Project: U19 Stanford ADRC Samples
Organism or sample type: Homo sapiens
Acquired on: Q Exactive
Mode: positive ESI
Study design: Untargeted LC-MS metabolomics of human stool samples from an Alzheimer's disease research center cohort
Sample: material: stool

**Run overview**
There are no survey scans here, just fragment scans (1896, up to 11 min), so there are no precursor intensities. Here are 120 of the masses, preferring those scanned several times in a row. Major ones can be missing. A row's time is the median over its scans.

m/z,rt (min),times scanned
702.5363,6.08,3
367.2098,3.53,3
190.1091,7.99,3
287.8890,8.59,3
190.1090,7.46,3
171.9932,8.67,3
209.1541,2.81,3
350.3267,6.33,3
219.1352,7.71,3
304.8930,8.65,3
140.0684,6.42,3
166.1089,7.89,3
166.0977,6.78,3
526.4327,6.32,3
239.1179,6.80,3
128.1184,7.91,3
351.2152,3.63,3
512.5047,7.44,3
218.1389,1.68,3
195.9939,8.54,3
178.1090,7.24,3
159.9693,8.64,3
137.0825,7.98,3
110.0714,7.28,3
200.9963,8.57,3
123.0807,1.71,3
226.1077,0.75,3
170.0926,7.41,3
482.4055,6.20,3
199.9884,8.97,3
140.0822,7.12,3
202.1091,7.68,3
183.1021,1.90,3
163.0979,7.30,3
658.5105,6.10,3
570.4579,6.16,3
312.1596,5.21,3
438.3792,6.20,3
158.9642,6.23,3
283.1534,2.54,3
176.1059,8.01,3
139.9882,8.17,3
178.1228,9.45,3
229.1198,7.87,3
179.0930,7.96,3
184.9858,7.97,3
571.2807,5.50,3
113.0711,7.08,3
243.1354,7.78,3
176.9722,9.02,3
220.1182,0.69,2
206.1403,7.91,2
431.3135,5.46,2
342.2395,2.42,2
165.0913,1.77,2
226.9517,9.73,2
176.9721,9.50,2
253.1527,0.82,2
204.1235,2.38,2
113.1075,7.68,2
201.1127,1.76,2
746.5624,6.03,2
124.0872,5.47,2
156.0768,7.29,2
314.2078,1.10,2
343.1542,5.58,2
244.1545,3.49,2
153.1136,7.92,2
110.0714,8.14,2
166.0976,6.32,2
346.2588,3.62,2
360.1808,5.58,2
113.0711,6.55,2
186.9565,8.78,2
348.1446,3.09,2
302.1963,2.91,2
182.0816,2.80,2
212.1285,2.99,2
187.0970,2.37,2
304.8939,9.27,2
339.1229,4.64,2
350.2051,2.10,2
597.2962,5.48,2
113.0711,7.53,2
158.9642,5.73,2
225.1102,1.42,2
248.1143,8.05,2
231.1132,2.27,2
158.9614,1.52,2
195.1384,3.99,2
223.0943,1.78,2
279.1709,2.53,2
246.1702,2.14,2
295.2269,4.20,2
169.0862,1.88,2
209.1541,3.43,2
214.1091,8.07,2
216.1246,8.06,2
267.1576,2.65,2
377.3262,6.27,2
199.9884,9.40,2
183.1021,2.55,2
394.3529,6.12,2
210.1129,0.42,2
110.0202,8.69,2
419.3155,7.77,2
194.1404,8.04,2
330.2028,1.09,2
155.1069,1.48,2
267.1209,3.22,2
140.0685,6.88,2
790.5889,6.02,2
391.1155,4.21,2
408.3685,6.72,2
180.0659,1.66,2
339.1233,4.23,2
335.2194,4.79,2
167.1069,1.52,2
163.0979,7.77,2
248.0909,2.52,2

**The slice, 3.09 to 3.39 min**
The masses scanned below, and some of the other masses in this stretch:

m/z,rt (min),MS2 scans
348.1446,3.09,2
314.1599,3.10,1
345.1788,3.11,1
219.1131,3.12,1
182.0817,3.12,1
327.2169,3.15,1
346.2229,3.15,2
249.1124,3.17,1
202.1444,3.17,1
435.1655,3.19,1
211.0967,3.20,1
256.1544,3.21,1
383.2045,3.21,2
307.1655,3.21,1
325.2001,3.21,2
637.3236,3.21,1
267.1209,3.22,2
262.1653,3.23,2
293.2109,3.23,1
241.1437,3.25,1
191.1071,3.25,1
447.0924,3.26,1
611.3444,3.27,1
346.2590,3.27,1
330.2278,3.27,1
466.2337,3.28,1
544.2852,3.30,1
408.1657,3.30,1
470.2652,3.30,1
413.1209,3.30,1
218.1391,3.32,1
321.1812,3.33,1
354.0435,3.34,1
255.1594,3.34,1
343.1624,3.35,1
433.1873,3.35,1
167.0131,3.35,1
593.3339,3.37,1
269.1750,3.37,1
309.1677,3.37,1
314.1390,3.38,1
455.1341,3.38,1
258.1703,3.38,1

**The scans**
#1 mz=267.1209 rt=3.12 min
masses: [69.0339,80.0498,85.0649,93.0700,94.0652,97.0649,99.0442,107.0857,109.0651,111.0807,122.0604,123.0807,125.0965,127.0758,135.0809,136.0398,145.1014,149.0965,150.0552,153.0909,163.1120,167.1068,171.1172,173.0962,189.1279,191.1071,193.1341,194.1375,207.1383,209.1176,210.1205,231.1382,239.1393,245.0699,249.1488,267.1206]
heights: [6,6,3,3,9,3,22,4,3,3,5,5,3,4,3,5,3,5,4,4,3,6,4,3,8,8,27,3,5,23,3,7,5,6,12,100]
C12H20NaO5+; most likely C12H20O5 as [M+Na]+. No structure assigned. This scan alone may not settle the call.
Peaks: 69.0339 = C4H5O+ | 85.0649 = C5H9O+ | 93.0700 = C7H9+ | 97.0649 = C6H9O+ | 99.0442 = C5H7O2+ | 107.0857 = C8H11+ | 109.0651 = C7H9O+ | 111.0807 = C7H11O+ | 123.0807 = C8H11O+ | 125.0965 = C8H13O+ | 127.0758 = C7H11O2+ | 135.0809 = C9H11O+ | 145.1014 = C11H13+ | 149.0965 = C10H13O+ | 153.0909 = C9H13O2+ | 163.1120 = C11H15O+ | 167.1068 = C10H15O2+ | 173.0962 = C12H13O+ | 191.1071 = C12H15O2+ | 209.1176 = C12H17O3+ | 267.1206 = C12H20NaO5+ precursor

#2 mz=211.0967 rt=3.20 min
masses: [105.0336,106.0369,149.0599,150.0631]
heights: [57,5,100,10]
[M+H]+ of C11H14O4; a weak lead is 2-(2-Hydroxyethoxy)ethyl benzoate, O=C(OCCOCCO)c1ccccc1 or something close to it. Likely class: Benzene and substituted derivatives.
Peaks: 105.0336 = C7H5O+ | 149.0599 = C9H9O2+
Chance of each structure for C11H14O4 [M+H]+: 2-(2-Hydroxyethoxy)ethyl benzoate, O=C(OCCOCCO)c1ccccc1 44% | not listed 56%

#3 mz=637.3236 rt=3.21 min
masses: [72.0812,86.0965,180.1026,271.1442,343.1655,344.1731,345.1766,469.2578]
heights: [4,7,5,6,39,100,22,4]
Ion formula probably C34H45N4O8+. This ion alone may not settle the call.
Peaks: 72.0812 = C4H10N+ | 86.0965 = C5H12N+ | 180.1026 = C10H14NO2+ | 271.1442 = C16H19N2O2+ | 343.1655 = C19H23N2O4+ | 344.1731 = C19H24N2O4+•

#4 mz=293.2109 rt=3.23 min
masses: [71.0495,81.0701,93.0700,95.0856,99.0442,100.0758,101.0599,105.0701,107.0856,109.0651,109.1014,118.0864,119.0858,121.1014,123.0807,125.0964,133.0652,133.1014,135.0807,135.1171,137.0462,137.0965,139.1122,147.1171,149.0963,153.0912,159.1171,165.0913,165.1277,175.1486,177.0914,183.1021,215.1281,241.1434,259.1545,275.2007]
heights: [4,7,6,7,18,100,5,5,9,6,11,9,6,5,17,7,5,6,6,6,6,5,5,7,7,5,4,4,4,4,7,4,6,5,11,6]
Ion formula C18H29O3+; adduct and structure open. This scan alone may not settle the call. Much of the strong signal is not assigned to this ion.

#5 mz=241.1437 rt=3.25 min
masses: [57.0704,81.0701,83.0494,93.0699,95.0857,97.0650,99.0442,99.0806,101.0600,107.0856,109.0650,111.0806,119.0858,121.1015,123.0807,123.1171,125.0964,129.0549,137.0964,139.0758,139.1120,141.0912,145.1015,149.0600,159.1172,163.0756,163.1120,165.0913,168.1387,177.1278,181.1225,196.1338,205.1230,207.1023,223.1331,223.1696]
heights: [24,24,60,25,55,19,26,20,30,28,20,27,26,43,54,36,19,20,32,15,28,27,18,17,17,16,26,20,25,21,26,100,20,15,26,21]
Ion formula probably C13H21O4+.
Peaks: 57.0704 = C4H9+ | 81.0701 = C6H9+ | 83.0494 = C5H7O+ | 93.0699 = C7H9+ | 95.0857 = C7H11+ | 97.0650 = C6H9O+ | 99.0442 = C5H7O2+ | 99.0806 = C6H11O+ | 101.0600 = C5H9O2+ | 107.0856 = C8H11+ | 109.0650 = C7H9O+ | 111.0806 = C7H11O+ | 119.0858 = C9H11+ | 121.1015 = C9H13+ | 123.0807 = C8H11O+ | 123.1171 = C9H15+ | 125.0964 = C8H13O+ | 129.0549 = C6H9O3+ | 137.0964 = C9H13O+ | 139.0758 = C8H11O2+ | 139.1120 = C9H15O+ | 141.0912 = C8H13O2+ | 145.1015 = C11H13+ | 159.1172 = C12H15+ | 163.0756 = C10H11O2+ | 163.1120 = C11H15O+ | 165.0913 = C10H13O2+ | 177.1278 = C12H17O+ | 181.1225 = C11H17O2+ | 205.1230 = C13H17O2+ | 207.1023 = C12H15O3+ | 223.1331 = C13H19O3+
Chance of each structure for C13H20O4 [M+H]+: bis(prop-2-enyl) heptanedioate, C=CCOC(=O)CCCCCC(=O)OCC=C 4% | C#CCOC(=O)CCCCCCCCC(=O)O (in silico) 3% | 9-acetyloxynona-2,7-dienyl acetate, CC(=O)OCC=CCCCC=CCOC(C)=O 3% | not listed 90%

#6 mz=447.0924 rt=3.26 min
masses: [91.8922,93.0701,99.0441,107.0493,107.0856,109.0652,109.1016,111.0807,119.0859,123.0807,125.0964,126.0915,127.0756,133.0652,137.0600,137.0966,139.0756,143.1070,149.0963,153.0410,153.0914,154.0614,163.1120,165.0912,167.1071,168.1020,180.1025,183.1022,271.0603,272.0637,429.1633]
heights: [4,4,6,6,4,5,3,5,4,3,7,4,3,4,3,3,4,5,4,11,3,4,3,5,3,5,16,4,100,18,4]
[M+H]+ of C21H18O11; a weak lead is apigenin-7-O-glucuronide, O=C(O)C1OC(Oc2cc(O)c3c(=O)cc(-c4ccc(O)cc4)oc3c2)C(O)C(O)C1O or something close to it. Likely class: Flavonoids.
Peaks: 99.0441 = C5H7O2+ | 107.0493 = C7H7O+ | 109.0652 = C7H9O+ | 111.0807 = C7H11O+ | 165.0912 = C10H13O2+ | 271.0603 = C15H11O5+
Chance of each structure for C21H18O11 [M+H]+: apigenin-7-O-glucuronide, O=C(O)C1OC(Oc2cc(O)c3c(=O)cc(-c4ccc(O)cc4)oc3c2)C(O)C(O)C1O 7% | baicalin, O=C(O)C1OC(Oc2cc3oc(-c4ccccc4)cc(=O)c3c(O)c2O)C(O)C(O)C1O 4% | O=C(O)C1OC(Oc2ccc(-c3cc(=O)c4c(O)cc(O)cc4o3)cc2)C(O)C(O)C1O 4% | not listed 85%

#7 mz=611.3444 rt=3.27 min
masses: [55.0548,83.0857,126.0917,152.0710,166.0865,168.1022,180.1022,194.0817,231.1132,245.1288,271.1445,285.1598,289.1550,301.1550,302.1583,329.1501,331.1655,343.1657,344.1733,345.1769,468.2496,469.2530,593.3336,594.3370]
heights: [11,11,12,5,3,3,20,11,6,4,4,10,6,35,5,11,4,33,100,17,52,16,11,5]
C33H47N4O7+; most likely C33H46N4O7 as [M+H]+. No structure assigned. Likely class: Tetrapyrroles and derivatives.
Peaks: 55.0548 = C4H7+ | 83.0857 = C6H11+ | 126.0917 = C7H12NO+ | 152.0710 = C8H10NO2+ | 180.1022 = C10H14NO2+ | 194.0817 = C10H12NO3+ | 231.1132 = C13H15N2O2+ | 271.1445 = C16H19N2O2+ | 285.1598 = C17H21N2O2+ | 289.1550 = C16H21N2O3+ | 301.1550 = C17H21N2O3+ | 329.1501 = C18H21N2O4+ | 343.1657 = C19H23N2O4+ | 344.1733 = C19H24N2O4+• | 468.2496 = C26H34N3O5+ | 593.3336 = C33H45N4O6+

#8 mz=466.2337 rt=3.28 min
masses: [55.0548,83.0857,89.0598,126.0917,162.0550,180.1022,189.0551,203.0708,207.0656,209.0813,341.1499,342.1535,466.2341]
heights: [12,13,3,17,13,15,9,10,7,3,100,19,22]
Ion formula probably C26H32N3O5+.
Peaks: 55.0548 = C4H7+ | 83.0857 = C6H11+ | 126.0917 = C7H12NO+ | 162.0550 = C9H8NO2+ | 180.1022 = C10H14NO2+ | 189.0551 = C11H9O3+ | 203.0708 = C12H11O3+ | 207.0656 = C11H11O4+ | 341.1499 = C19H21N2O4+ | 466.2341 = C26H32N3O5+ precursor

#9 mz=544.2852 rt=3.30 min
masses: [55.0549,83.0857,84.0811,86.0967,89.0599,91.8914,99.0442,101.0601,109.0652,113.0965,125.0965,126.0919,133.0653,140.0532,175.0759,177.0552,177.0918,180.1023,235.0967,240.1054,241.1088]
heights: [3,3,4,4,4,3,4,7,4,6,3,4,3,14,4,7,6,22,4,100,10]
Formula candidates: C29H42N3O5S+, score 0.08. Low-mass fragments fit 113.0965 C7H13O+, 101.0601 C5H9O2+.

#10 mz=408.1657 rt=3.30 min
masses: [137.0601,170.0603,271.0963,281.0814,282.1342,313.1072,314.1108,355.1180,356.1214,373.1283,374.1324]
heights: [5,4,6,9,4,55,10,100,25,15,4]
Tentatively COc1cc(CCC(=O)O)cc(-c2cc(CCC(=O)O)cc(OC)c2O)c1O (C20H22O8, [M+NH4]+). Likely class: Phenylpropanoic acids.
Peaks: 137.0601 = C8H9O2+ | 271.0963 = C16H15O4+ | 281.0814 = C17H13O4+ | 313.1072 = C18H17O5+ | 355.1180 = C20H19O6+ | 373.1283 = C20H21O7+
Chance of each structure for C20H22O8 [M+NH4]+: COc1cc(CCC(=O)O)cc(-c2cc(CCC(=O)O)cc(OC)c2O)c1O 63% | not listed 37%

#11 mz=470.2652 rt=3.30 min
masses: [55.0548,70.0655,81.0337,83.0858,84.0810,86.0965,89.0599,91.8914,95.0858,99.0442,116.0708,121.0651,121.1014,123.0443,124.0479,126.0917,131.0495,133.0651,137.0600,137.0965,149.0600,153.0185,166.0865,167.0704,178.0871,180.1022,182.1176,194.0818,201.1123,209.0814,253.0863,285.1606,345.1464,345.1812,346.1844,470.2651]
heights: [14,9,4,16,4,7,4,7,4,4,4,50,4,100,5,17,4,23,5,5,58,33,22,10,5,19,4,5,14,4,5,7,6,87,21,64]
Ion formula probably C26H36N3O5+. Possibly formed in the source.
Peaks: 55.0548 = C4H7+ | 70.0655 = C4H8N+ | 83.0858 = C6H11+ | 86.0965 = C5H12N+ | 99.0442 = C5H7O2+ | 121.0651 = C8H9O+ | 121.1014 = C9H13+ | 123.0443 = C7H7O2+ | 126.0917 = C7H12NO+ | 131.0495 = C9H7O+ | 133.0651 = C9H9O+ | 137.0600 = C8H9O2+ | 137.0965 = C9H13O+ | 149.0600 = C9H9O2+ | 153.0185 = C7H5O4+ | 166.0865 = C9H12NO2+ | 167.0704 = C9H11O3+ | 178.0871 = C10H12NO2+ | 180.1022 = C10H14NO2+ | 182.1176 = C10H16NO2+ | 194.0818 = C10H12NO3+ | 201.1123 = C10H17O4+ | 209.0814 = C11H13O4+ | 253.0863 = C16H13O3+ | 285.1606 = C17H21N2O2+ | 345.1464 = C18H21N2O5+ | 345.1812 = C19H25N2O4+ | 470.2651 = C26H36N3O5+ precursor

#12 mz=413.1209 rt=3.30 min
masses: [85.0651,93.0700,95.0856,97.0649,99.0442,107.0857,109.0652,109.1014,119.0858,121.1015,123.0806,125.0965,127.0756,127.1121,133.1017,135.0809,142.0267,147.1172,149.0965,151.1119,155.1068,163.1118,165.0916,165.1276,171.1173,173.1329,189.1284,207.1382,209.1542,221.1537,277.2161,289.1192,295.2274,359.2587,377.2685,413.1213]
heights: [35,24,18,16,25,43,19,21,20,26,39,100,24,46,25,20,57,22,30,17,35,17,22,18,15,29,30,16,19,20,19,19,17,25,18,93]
Appears at about the same time as scan 10, and together they fit one molecule, C20H22O8, as [M+NH4]+ there and [M+Na]+ here. That would make the ion C20H22NaO8+.
Peaks: 85.0651 = C5H9O+ | 93.0700 = C7H9+ | 95.0856 = C7H11+ | 97.0649 = C6H9O+ | 99.0442 = C5H7O2+ | 107.0857 = C8H11+ | 109.0652 = C7H9O+ | 109.1014 = C8H13+ | 119.0858 = C9H11+ | 121.1015 = C9H13+ | 123.0806 = C8H11O+ | 125.0965 = C8H13O+ | 127.0756 = C7H11O2+ | 127.1121 = C8H15O+ | 133.1017 = C10H13+ | 135.0809 = C9H11O+ | 142.0267 = C6H6O4+• | 147.1172 = C11H15+ | 149.0965 = C10H13O+ | 151.1119 = C10H15O+ | 155.1068 = C9H15O2+ | 163.1118 = C11H15O+ | 165.0916 = C10H13O2+ | 165.1276 = C11H17O+ | 171.1173 = C13H15+ | 173.1329 = C13H17+ | 189.1284 = C13H17O+ | 207.1382 = C13H19O2+ | 413.1213 = C20H22NaO8+ precursor
Chance of each structure for C20H22O8 [M+Na]+: Piceid, OCC1OC(Oc2cc(O)cc(C=Cc3ccc(O)cc3)c2)C(O)C(O)C1O 10% | CC(C)C12OC1C1OC13C1(OC1C(O)C1(O)C4=C(CCC13C)C(=O)OC4)C2=O 5% | not listed 85%

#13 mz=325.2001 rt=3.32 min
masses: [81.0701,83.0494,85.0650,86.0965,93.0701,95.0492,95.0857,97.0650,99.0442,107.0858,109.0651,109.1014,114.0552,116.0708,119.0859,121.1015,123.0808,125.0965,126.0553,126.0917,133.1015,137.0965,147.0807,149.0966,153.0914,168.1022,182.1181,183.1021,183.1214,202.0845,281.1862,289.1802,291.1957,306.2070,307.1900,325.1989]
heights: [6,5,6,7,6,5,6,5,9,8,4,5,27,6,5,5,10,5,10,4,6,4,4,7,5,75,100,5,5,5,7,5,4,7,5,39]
Ion formula probably C18H29O5+. This scan alone may not settle the call. Much of the strong signal is not assigned to this ion.

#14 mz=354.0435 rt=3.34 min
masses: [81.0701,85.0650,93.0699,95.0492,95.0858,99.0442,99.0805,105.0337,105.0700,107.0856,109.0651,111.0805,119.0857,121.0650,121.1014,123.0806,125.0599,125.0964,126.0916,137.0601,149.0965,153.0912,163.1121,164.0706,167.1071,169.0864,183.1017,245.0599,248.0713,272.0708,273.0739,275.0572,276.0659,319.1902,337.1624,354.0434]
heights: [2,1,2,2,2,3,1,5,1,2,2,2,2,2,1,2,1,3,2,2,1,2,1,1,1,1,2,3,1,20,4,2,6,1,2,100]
C18H12NO5S+; most likely C18H11NO5S as [M+H]+. No structure assigned. This scan alone may not settle the call.
Peaks: 105.0337 = C7H5O+ | 245.0599 = C17H9O2+ | 248.0713 = C16H10NO2+ | 272.0708 = C18H10NO2+ | 276.0659 = C17H10NO3+ | 354.0434 = C18H12NO5S+ precursor
Chance of each structure for C18H11NO5S [M+H]+: 2-(1,3-dioxoinden-2-yl)quinoline-6-sulfonic acid, O=C1c2ccccc2C(=O)C1c1ccc2cc(S(=O)(=O)O)ccc2n1 16% | 2-(1,3-dioxoinden-2-yl)quinoline-8-sulfonic acid, O=C1c2ccccc2C(=O)C1c1ccc2cccc(S(=O)(=O)O)c2n1 8% | 8-(1,3-dioxoisoindol-2-yl)naphthalene-1-sulfonic acid, O=C1c2ccccc2C(=O)N1c1cccc2cccc(S(=O)(=O)O)c12 3% | not listed 73%

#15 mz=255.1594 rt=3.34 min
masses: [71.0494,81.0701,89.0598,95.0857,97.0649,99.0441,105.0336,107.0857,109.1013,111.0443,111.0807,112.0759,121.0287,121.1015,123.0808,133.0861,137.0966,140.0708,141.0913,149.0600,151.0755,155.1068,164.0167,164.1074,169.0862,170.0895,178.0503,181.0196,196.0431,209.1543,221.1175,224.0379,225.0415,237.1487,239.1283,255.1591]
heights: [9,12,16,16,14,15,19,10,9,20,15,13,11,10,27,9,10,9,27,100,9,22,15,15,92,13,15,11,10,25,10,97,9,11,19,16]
C14H23O4+; most likely C14H22O4 as [M+H]+. No structure assigned.
Peaks: 71.0494 = C4H7O+ | 81.0701 = C6H9+ | 95.0857 = C7H11+ | 97.0649 = C6H9O+ | 99.0441 = C5H7O2+ | 105.0336 = C7H5O+ | 107.0857 = C8H11+ | 109.1013 = C8H13+ | 111.0443 = C6H7O2+ | 111.0807 = C7H11O+ | 121.0287 = C7H5O2+ | 121.1015 = C9H13+ | 123.0808 = C8H11O+ | 137.0966 = C9H13O+ | 141.0913 = C8H13O2+ | 151.0755 = C9H11O2+ | 155.1068 = C9H15O2+ | 169.0862 = C9H13O3+ | 209.1543 = C13H21O2+ | 221.1175 = C13H17O3+ | 237.1487 = C14H21O3+ | 239.1283 = C13H19O4+ | 255.1591 = C14H23O4+ precursor

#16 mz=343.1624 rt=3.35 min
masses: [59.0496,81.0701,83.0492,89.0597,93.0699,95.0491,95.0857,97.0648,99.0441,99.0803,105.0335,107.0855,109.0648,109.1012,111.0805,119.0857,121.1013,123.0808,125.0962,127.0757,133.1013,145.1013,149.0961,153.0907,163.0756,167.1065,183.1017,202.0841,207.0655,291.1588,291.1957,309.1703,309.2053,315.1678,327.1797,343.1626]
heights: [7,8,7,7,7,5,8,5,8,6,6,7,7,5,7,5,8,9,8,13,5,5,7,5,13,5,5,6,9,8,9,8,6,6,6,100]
C17H24N2NaO4+; most likely C17H24N2O4 as [M+Na]+. No structure assigned. This ion alone may not settle the call.
Peaks: 59.0496 = C3H7O+ | 81.0701 = C6H9+ | 83.0492 = C5H7O+ | 93.0699 = C7H9+ | 95.0491 = C6H7O+ | 95.0857 = C7H11+ | 97.0648 = C6H9O+ | 99.0441 = C5H7O2+ | 99.0803 = C6H11O+ | 105.0335 = C7H5O+ | 107.0855 = C8H11+ | 109.0648 = C7H9O+ | 109.1012 = C8H13+ | 111.0805 = C7H11O+ | 119.0857 = C9H11+ | 121.1013 = C9H13+ | 123.0808 = C8H11O+ | 125.0962 = C8H13O+ | 127.0757 = C7H11O2+ | 133.1013 = C10H13+ | 145.1013 = C11H13+ | 149.0961 = C10H13O+ | 153.0907 = C9H13O2+ | 163.0756 = C10H11O2+ | 167.1065 = C10H15O2+ | 183.1017 = C10H15O3+ | 202.0841 = C10H13NNaO2+ | 207.0655 = C11H11O4+ | 291.1588 = C17H23O4+ | 315.1678 = C16H24N2NaO3+ | 343.1626 = C17H24N2NaO4+ precursor

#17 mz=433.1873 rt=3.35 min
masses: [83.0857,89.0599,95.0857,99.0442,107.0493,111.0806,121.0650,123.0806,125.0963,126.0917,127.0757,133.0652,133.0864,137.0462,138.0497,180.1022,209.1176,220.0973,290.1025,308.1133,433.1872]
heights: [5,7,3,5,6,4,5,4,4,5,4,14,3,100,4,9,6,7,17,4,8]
Formula candidates: C24H25N4O4+, score 0.65. Top candidate: [M+H]+ of C24H24N4O4. Assuming C24H25N4O4+: assigned ions: 220.0973 C12H14NO3+, 209.1176 C12H17O3+, 180.1022 C10H14NO2+, 137.0462 C5H5N4O+, 133.0652 C9H9O+, 126.0917 C7H12NO+, 125.0963 C8H13O+, 121.0650 C8H9O+, 107.0493 C7H7O+, 99.0442 C5H7O2+, 83.0857 C6H11+.

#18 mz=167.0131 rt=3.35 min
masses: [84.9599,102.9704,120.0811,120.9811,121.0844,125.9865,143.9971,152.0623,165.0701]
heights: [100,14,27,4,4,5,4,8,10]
Probably not a sample metabolite as such: calcium adduct ion, CaC5H7N2O2+.

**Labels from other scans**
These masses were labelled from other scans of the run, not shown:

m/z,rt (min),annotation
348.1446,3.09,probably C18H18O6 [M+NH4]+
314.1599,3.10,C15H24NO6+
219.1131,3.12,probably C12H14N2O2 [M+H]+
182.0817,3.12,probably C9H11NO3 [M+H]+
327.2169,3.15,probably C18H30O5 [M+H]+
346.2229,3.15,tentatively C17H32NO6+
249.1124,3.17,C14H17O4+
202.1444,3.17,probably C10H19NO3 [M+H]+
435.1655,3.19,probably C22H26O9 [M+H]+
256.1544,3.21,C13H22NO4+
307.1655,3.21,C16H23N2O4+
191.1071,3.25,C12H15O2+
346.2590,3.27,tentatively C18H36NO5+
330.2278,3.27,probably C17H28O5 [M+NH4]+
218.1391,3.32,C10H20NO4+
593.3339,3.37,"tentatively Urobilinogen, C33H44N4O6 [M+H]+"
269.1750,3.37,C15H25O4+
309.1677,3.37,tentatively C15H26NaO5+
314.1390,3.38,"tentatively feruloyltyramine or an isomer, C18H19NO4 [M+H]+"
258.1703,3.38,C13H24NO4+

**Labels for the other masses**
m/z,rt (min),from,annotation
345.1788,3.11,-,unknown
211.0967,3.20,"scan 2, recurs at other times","tentatively 2-(2-Hydroxyethoxy)ethyl benzoate or an isomer, C11H14O4 [M+H]+, usually a lab contaminant (perhaps background, or a peak's tail)"
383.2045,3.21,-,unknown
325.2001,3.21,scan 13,tentatively C18H29O5+ (the spectrum may be mixed)
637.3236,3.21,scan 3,tentatively C34H45N4O8+
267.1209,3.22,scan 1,probably C12H20O5 [M+Na]+
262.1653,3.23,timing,probably [M+NH4]+ of the molecule that gives 267.1209 (C12H20O5)
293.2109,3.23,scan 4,probably C18H29O3+ (the spectrum may be mixed)
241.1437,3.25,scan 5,tentatively C13H21O4+
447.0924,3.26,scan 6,"tentatively apigenin-7-O-glucuronide or an isomer, C21H18O11 [M+H]+"
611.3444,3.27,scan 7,probably C33H46N4O7 [M+H]+
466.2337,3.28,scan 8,tentatively C26H32N3O5+
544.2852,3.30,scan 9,unknown
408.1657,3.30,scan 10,"tentatively COc1cc(CCC(=O)O)cc(-c2cc(CCC(=O)O)cc(OC)c2O)c1O, C20H22O8 [M+NH4]+"
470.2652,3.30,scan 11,tentatively C26H36N3O5+
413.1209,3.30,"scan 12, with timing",probably [M+Na]+ of the molecule that gives 408.1657 (C20H22O8)
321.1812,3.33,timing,probably [M+H]+ of the molecule that gives 343.1624 (C17H24N2O4)
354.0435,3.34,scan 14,probably C18H11NO5S [M+H]+
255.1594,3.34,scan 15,probably C14H22O4 [M+H]+
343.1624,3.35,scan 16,probably C17H24N2O4 [M+Na]+
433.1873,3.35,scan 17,unknown
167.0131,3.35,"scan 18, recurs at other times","probably a calcium adduct ion (perhaps background, or a peak's tail)"
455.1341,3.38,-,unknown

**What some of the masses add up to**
- At 3.22 min, 2 masses probably come from one molecule, C12H20O5: 267.1209 [M+Na]+ and 262.1653 [M+NH4]+.
- At 3.30 min, 2 masses probably come from one molecule, tentatively COc1cc(CCC(=O)O)cc(-c2cc(CCC(=O)O)cc(OC)c2O)c1O (C20H22O8): 408.1657 [M+NH4]+ and 413.1209 [M+Na]+.
- At 3.35 min, 2 masses probably come from one molecule, C17H24N2O4: 343.1624 [M+Na]+ and 321.1812 [M+H]+.